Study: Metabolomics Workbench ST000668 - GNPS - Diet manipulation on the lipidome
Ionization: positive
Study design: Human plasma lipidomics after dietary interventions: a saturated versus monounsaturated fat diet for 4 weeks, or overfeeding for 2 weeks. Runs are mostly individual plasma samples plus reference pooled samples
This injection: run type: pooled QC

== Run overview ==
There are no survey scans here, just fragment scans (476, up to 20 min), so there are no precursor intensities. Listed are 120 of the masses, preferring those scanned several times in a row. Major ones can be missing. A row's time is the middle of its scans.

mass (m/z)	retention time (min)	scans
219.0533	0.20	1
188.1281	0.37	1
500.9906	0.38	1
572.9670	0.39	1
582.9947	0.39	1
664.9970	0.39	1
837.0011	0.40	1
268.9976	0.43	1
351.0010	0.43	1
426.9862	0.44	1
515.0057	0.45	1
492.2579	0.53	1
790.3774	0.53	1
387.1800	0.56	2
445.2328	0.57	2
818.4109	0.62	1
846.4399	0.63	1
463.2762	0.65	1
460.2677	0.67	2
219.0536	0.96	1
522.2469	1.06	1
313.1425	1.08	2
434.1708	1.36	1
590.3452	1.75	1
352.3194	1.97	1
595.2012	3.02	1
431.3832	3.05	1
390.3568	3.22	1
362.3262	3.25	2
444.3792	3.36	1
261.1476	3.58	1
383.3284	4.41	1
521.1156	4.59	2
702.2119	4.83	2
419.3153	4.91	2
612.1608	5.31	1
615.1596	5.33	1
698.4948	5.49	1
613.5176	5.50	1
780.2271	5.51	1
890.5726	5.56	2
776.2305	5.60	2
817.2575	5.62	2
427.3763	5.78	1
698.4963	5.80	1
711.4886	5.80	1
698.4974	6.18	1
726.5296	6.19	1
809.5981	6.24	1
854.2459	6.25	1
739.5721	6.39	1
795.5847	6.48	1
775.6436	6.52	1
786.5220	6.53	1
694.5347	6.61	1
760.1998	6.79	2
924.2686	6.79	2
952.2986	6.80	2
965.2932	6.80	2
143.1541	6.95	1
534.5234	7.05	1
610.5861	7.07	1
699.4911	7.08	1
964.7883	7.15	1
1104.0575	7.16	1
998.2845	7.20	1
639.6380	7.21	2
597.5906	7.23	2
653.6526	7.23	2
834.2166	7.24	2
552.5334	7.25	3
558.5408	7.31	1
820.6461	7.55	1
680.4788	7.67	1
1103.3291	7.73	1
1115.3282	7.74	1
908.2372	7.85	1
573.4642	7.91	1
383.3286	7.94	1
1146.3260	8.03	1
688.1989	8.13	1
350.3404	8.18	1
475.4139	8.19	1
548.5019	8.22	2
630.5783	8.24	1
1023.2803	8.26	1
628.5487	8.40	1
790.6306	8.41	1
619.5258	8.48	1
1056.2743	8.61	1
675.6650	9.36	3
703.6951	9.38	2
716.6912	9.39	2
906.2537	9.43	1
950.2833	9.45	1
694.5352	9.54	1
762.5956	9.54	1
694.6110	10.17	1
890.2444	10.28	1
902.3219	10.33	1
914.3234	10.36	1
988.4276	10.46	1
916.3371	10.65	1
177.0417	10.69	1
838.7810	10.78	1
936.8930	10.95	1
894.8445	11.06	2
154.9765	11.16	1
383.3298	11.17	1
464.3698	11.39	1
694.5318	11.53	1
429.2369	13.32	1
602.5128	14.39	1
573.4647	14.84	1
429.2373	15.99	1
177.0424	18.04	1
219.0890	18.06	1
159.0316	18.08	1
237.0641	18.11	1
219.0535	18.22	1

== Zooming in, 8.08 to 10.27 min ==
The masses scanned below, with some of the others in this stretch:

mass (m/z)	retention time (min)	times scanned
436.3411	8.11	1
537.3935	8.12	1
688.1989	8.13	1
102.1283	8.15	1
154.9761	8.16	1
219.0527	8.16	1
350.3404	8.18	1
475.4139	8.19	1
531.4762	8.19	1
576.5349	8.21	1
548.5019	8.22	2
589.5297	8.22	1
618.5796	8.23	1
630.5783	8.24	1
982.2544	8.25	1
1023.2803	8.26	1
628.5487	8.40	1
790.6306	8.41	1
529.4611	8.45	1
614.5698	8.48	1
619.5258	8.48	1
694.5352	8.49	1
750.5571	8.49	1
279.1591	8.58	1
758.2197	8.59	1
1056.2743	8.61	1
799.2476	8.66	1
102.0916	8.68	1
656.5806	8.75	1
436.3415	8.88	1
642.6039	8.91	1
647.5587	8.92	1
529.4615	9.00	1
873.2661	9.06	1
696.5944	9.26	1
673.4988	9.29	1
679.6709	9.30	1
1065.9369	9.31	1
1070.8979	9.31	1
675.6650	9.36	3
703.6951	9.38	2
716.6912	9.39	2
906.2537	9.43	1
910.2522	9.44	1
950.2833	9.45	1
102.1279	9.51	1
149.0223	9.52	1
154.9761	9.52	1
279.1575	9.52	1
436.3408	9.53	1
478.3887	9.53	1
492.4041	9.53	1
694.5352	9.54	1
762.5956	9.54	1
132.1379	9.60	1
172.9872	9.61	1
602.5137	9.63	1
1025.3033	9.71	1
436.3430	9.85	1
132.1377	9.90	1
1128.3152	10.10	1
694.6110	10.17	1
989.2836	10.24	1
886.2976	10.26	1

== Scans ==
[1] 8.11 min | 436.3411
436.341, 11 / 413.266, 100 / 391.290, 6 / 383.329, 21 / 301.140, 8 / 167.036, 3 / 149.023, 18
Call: Ion formula C26H46NO4+; adduct and structure open. This scan alone may not settle the call. Some main peaks are unassigned, so the spectrum may be mixed.

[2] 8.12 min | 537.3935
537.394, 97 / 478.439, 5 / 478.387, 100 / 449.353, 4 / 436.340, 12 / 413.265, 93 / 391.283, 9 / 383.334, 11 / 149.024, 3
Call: Best ion formula, uncertain: C35H53O4+. This scan alone may not settle the call.

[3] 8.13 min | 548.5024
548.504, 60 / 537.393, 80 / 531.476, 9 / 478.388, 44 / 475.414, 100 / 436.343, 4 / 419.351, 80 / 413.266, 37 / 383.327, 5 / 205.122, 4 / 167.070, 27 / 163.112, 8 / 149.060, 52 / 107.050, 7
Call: [M+NH4]+ of C35H62O3; a weak lead is Irganox 1076, CCCCCCCCCCCCCCCCCCOC(=O)CCc1cc(C(C)(C)C)c(O)c(C(C)(C)C)c1 or something close to it. Confidence 0.69. Class: Fatty Acyls. This scan alone may not settle the call.
Peaks:
- 107.050 C7H7O+
- 149.060 C9H9O2+
- 163.112 C11H15O+
- 167.070 C9H11O3+
- 419.351 C27H47O3+
- 475.414 C31H55O3+ loss of C4H11N
- 531.476 C35H63O3+ loss of NH3
- 548.504 C35H66NO3+ (precursor)

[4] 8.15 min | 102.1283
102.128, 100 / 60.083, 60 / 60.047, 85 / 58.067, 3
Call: Best ion formula, uncertain: C6H16N+. Some main peaks are unassigned, so the spectrum may be mixed.

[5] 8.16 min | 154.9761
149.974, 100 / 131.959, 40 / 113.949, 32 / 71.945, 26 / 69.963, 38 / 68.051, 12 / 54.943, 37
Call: Reads as inorganic or metal-containing ion. Confidence 0.80.

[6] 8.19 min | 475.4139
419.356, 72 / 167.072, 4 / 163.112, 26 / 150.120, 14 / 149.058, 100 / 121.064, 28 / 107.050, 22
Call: Small ions: 163.112 C11H15O+, 107.050 C7H7O+.

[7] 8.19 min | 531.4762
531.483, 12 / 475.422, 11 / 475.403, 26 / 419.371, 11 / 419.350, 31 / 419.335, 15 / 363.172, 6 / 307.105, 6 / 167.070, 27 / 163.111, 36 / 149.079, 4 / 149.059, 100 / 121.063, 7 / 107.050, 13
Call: Appears at about the same time as scan 3, and the two masses fit one molecule, C35H62O3, as [M+NH4]+ there and [M+H]+ here. [M+H]+ of C35H62O3; probably Irganox 1076, CCCCCCCCCCCCCCCCCCOC(=O)CCc1cc(C(C)(C)C)c(O)c(C(C)(C)C)c1 or a near isomer. Confidence 0.76. Class: Fatty Acyls.
Peaks:
- 107.050 C7H7O+
- 149.059 C9H9O2+
- 163.111 C11H15O+
- 167.070 C9H11O3+
- 419.350 C27H47O3+
- 531.483 C35H63O3+ (precursor)
Chance of each structure for C35H62O3 [M+H]+:
- Irganox 1076, CCCCCCCCCCCCCCCCCCOC(=O)CCc1cc(C(C)(C)C)c(O)c(C(C)(C)C)c1: 0.47
- octadecyl 3-(2,3-ditert-butyl-4-hydroxyphenyl)propanoate, CCCCCCCCCCCCCCCCCCOC(=O)CCc1ccc(O)c(C(C)(C)C)c1C(C)(C)C: 0.08
- octadecyl 3-(2,6-ditert-butyl-4-hydroxyphenyl)propanoate, CCCCCCCCCCCCCCCCCCOC(=O)CCc1c(C(C)(C)C)cc(O)cc1C(C)(C)C: 0.07
- something else: 0.38

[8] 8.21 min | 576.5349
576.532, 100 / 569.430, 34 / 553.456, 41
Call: Best ion formula, uncertain: C37H70NO3+. This scan alone may not settle the call.

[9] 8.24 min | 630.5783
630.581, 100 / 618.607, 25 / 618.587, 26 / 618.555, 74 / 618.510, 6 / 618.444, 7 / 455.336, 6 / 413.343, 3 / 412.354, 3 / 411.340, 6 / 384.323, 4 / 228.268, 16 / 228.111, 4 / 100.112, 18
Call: Ion formula C39H77NNaO3+; adduct and structure open. Another ion of the same compound would help confirm this.

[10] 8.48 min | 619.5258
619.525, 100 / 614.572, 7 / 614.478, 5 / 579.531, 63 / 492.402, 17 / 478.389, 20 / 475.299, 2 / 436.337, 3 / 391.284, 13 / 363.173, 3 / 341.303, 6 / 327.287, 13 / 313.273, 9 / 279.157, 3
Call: Best ion formula, uncertain: C37H72NaO5+.
Peaks:
- 313.273 C19H37O3+
- 327.287 C20H39O3+
- 341.303 C21H41O3+
- 391.284 C22H40NaO4+
- 619.525 C37H72NaO5+ (precursor)

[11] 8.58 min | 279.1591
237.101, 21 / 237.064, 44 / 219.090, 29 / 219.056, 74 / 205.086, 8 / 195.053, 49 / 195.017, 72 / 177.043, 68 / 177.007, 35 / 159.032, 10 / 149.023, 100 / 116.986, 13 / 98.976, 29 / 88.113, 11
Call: C16H23O4+; most likely C16H22O4 as [M+H]+. No structure assigned. Some main peaks are unassigned, so the spectrum may be mixed.

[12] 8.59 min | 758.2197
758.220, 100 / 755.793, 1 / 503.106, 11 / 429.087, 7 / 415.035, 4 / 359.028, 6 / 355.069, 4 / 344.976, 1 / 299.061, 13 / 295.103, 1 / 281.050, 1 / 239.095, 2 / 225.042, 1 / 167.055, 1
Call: Reads as siloxane background ion. Confidence 0.95.

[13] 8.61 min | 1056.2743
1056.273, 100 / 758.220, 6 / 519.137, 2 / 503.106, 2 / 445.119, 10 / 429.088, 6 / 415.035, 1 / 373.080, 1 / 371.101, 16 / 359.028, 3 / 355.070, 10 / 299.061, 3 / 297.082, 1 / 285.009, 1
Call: Reads as siloxane background ion. Confidence 0.95.

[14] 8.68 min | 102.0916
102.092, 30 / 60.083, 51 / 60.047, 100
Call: Best ion formula, uncertain: C5H12NO+. Some main peaks are unassigned, so the spectrum may be mixed.

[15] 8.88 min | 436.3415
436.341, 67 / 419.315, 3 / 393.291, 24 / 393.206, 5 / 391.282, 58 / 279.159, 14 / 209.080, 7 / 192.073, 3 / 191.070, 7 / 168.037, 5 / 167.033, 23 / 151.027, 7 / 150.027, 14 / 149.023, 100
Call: C26H46NO4+; most likely C26H42O4 as [M+NH4]+. No structure assigned. Confidence 0.82. Class: Benzene and substituted derivatives.
Peaks:
- 149.023 C8H5O3+
- 167.033 C8H7O4+
- 191.070 C11H11O3+
- 209.080 C11H13O4+
- 279.159 C16H23O4+
- 391.282 C24H39O4+ loss of C2H7N
- 436.341 C26H46NO4+ (precursor)

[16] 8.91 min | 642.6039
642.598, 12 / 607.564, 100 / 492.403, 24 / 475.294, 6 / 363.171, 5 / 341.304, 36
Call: diacylglycerol; DG 18:0_18:0; C39H76O5; [M+NH4]+.
Peaks:
- 341.304 C21H41O3+
- 607.564 C39H75O4+ loss of H2O + NH3
- 642.598 C39H80NO5+ (precursor)

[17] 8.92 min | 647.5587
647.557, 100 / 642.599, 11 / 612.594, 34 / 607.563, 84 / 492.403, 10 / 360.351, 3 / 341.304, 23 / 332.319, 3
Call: Elutes with scan 16, and the two masses fit one molecule, C39H76O5, as [M+NH4]+ there and [M+Na]+ here. That would make the ion C39H76NaO5+.
Peaks:
- 341.304 C21H41O3+
- 647.557 C39H76NaO5+ (precursor)

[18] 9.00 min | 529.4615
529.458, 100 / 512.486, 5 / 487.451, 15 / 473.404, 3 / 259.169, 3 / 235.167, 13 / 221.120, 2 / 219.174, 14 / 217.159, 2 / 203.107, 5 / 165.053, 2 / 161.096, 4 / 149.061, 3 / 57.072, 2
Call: C35H61O3+; most likely C35H60O3 as [M+H]+. No structure assigned. This scan alone may not settle the call. Confidence 0.76.
Peaks:
- 161.096 C11H13O+
- 203.107 C13H15O2+
- 217.159 C15H21O+
- 219.174 C15H23O+
- 259.169 C17H23O2+
- 487.451 C33H59O2+ loss of C2H2O
- 529.458 C35H61O3+ (precursor)
Chance of each structure for C35H60O3 [M+H]+:
- CCCCCCCCCCCCCCCCCCOC(=O)C=Cc1cc(C(C)(C)C)c(O)c(C(C)(C)C)c1: 0.37
- something else: 0.63

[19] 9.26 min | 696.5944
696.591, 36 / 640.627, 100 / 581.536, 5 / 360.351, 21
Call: Best ion formula, uncertain: C45H78NO4+. This scan alone may not settle the call. Some main peaks are unassigned, so the spectrum may be mixed.

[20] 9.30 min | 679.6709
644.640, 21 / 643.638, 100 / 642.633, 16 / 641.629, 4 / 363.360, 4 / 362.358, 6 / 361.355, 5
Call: Reads as inorganic or metal-containing ion. Confidence 0.80.

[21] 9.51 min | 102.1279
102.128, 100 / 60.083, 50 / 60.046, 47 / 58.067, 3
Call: Best ion formula, uncertain: C6H16N+.

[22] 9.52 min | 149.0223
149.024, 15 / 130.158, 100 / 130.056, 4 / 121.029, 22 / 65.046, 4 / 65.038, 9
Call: Small ions: 65.038 C5H5+.

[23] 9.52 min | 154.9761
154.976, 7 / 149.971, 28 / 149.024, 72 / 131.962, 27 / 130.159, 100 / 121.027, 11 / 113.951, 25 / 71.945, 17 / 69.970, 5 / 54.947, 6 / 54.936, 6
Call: Reads as inorganic or metal-containing ion. This scan alone may not settle the call. Confidence 0.56.

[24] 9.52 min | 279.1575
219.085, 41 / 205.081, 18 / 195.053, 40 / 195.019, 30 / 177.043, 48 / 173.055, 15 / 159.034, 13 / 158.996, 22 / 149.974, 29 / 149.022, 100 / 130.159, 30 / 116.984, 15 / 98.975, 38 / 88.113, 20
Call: Best ion formula, uncertain: C16H23O4+. Some main peaks are unassigned, so the spectrum may be mixed.

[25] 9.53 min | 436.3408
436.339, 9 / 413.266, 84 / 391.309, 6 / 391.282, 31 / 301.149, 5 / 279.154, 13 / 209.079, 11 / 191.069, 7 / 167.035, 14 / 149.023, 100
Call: C26H46NO4+; most likely C26H42O4 as [M+NH4]+. No structure assigned. Confidence 0.87. Class: Benzene and substituted derivatives. This scan alone may not settle the call.
Peaks:
- 149.023 C8H5O3+
- 167.035 C8H7O4+
- 209.079 C11H13O4+
- 391.282 C24H39O4+ loss of C2H7N
- 436.339 C26H46NO4+ (precursor)
Chance of each structure for C26H42O4 [M+NH4]+:
- Dinonyl phthalate, CCCCCCCCCOC(=O)c1ccccc1C(=O)OCCCCCCCCC: 0.10
- Octyl decyl phthalate, CCCCCCCCCCOC(=O)c1ccccc1C(=O)OCCCCCCCC: 0.05
- 1-O-heptyl 2-O-undecyl benzene-1,2-dicarboxylate, CCCCCCCCCCCOC(=O)c1ccccc1C(=O)OCCCCCCC: 0.03
- bis(2-ethylheptyl) benzene-1,2-dicarboxylate, CCCCCC(CC)COC(=O)c1ccccc1C(=O)OCC(CC)CCCCC: 0.03
- something else: 0.79

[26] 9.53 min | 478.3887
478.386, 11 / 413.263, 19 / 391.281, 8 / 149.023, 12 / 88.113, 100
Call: Best ion formula, uncertain: C29H52NO4+. This scan alone may not settle the call.

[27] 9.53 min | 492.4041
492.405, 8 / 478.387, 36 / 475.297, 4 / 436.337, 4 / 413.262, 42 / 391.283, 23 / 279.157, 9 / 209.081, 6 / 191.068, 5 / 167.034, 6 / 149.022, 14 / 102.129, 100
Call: Best ion formula, uncertain: C30H54NO4+. This scan alone may not settle the call. Confidence 0.89.
Peaks:
- 102.129 C6H16N+
- 149.022 C8H5O3+
- 167.034 C8H7O4+
- 209.081 C11H13O4+
- 391.283 C24H39O4+
- 478.387 C29H52NO4+ loss of CH2
- 492.405 C30H54NO4+ (precursor)

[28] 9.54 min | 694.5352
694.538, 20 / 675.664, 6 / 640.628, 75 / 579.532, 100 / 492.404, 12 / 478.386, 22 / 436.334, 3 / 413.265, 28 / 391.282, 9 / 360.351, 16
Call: Ion formula C37H77NO8P+; adduct and structure open. This scan alone may not settle the call.

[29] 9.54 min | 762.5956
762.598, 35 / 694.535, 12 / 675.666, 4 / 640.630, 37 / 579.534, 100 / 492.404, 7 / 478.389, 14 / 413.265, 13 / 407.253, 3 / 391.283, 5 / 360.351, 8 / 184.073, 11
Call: Tentatively the lipid PC 34:0 (C42H84NO8P, [M+H]+). This scan alone may not settle the call. Confidence 0.59.
Peaks:
- 184.073 C5H15NO4P+
- 391.283 C24H39O4+
- 413.265 C19H42O7P+
- 579.534 C37H71O4+
- 694.535 C37H77NO8P+ loss of C5H8
- 762.598 C42H85NO8P+ (precursor)

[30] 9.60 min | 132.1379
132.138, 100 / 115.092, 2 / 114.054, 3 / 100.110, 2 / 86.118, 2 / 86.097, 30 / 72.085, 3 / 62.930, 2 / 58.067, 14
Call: C7H18NO+; most likely C7H17NO as [M+H]+. No structure assigned. Confidence 0.85. Class: Organonitrogen compounds. This scan alone may not settle the call.
Peaks:
- 86.097 C5H12N+ loss of C2H6O
- 132.138 C7H18NO+ (precursor)

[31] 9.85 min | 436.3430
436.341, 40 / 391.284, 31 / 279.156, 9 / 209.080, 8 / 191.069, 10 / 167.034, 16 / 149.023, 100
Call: C26H46NO4+; most likely C26H42O4 as [M+NH4]+. No structure assigned. This scan alone may not settle the call. Confidence 0.82.
Peaks:
- 149.023 C8H5O3+
- 167.034 C8H7O4+
- 191.069 C11H11O3+
- 209.080 C11H13O4+
- 391.284 C24H39O4+ loss of C2H7N
- 436.341 C26H46NO4+ (precursor)

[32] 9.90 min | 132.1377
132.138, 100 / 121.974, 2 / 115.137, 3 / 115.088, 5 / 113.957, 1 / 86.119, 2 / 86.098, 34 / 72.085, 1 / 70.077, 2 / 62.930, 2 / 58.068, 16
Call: Best ion formula, uncertain: C7H18NO+. This spectrum alone may not be enough to confirm it.

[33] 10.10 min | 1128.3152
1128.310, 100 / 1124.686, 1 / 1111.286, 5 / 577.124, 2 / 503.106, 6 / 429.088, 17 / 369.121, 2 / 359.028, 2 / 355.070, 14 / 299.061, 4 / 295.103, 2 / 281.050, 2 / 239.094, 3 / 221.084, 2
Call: Reads as siloxane background ion. Confidence 0.95.

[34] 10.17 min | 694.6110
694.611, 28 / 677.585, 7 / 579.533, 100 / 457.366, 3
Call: Tentative formulas, best first: C41H80N3O5+, score 0.14.

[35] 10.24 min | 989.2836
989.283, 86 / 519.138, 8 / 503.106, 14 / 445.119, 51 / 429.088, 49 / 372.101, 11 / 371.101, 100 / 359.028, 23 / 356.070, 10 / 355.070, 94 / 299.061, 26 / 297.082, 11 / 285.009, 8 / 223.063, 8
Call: Reads as siloxane background ion. Confidence 0.95.

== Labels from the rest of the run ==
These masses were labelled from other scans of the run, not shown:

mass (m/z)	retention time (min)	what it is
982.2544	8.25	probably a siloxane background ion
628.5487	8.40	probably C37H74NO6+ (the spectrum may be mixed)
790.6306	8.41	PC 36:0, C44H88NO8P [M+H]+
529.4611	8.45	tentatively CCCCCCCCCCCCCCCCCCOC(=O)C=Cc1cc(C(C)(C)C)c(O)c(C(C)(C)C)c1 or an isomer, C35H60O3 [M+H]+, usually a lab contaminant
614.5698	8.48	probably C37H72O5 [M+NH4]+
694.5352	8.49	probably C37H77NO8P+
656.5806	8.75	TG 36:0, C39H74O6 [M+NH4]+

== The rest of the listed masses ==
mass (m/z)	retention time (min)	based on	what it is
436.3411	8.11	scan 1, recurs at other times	probably C26H46NO4+ (the spectrum may be mixed) (perhaps background, or a peak's tail)
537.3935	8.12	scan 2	tentatively C35H53O4+
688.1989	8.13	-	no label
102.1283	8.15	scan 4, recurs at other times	tentatively C6H16N+ (the spectrum may be mixed) (perhaps background, or a peak's tail)
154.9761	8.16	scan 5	probably an inorganic or metal-containing ion
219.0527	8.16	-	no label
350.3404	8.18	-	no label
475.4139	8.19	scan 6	no label
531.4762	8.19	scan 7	likely Irganox 1076 or an isomer, C35H62O3 [M+H]+, usually a lab contaminant
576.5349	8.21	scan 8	tentatively C37H70NO3+
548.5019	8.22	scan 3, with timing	probably [M+NH4]+ of the molecule that gives 531.4762 (likely Irganox 1076 or an isomer), usually a lab contaminant
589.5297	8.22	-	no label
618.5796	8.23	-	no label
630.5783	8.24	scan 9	probably C39H77NNaO3+
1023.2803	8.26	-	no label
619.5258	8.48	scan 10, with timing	probably [M+Na]+ of the molecule that gives 614.5698 (C37H72O5)
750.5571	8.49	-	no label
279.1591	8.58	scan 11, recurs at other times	probably C16H22O4 [M+H]+ (the spectrum may be mixed) (perhaps background, or a peak's tail)
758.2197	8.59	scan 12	probably a siloxane background ion
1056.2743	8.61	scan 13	probably a siloxane background ion
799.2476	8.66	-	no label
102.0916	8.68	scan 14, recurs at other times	tentatively C5H12NO+ (the spectrum may be mixed) (perhaps background, or a peak's tail)
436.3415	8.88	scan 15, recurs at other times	probably C26H42O4 [M+NH4]+ (perhaps background, or a peak's tail)
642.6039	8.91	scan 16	DG 18:0_18:0, C39H76O5 [M+NH4]+
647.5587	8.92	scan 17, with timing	probably [M+Na]+ of the molecule that gives 642.6039 (DG 18:0_18:0)
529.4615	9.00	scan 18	probably C35H60O3 [M+H]+
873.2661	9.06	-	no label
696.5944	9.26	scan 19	tentatively C45H78NO4+ (the spectrum may be mixed)
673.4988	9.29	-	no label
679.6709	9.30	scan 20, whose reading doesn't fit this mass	no label
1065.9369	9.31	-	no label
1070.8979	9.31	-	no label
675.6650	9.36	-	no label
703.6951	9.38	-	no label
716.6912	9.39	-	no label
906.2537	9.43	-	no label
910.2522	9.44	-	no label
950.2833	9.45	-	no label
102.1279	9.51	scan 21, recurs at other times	tentatively C6H16N+ (perhaps background, or a peak's tail)
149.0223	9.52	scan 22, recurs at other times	no label (perhaps background, or a peak's tail)
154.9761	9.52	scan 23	probably an inorganic or metal-containing ion
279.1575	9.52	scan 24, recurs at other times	tentatively C16H23O4+ (the spectrum may be mixed) (perhaps background, or a peak's tail)
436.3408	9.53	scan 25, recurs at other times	probably C26H42O4 [M+NH4]+ (perhaps background, or a peak's tail)
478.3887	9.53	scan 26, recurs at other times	tentatively C29H52NO4+ (perhaps background, or a peak's tail)
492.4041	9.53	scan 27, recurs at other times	tentatively C30H54NO4+ (perhaps background, or a peak's tail)
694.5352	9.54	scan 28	probably C37H77NO8P+
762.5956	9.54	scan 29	tentatively PC 34:0, C42H84NO8P [M+H]+
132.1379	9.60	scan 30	probably C7H17NO [M+H]+
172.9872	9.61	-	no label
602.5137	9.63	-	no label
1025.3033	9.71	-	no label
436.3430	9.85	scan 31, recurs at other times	probably C26H42O4 [M+NH4]+ (perhaps background, or a peak's tail)
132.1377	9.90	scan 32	tentatively C7H18NO+
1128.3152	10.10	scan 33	probably a siloxane background ion
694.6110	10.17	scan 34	no label
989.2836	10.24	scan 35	probably a siloxane background ion
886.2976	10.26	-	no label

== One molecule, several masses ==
- At 8.19 min, 2 masses probably come from one molecule, likely Irganox 1076 or an isomer (C35H62O3), usually a lab contaminant: 531.4762 [M+H]+ and 548.5019 [M+NH4]+.
- At 8.48 min, 2 masses probably come from one molecule, C37H72O5: 614.5698 [M+NH4]+ and 619.5258 [M+Na]+.
- At 8.91 min, 2 masses probably come from one molecule, DG 18:0_18:0 (C39H76O5): 642.6039 [M+NH4]+ and 647.5587 [M+Na]+.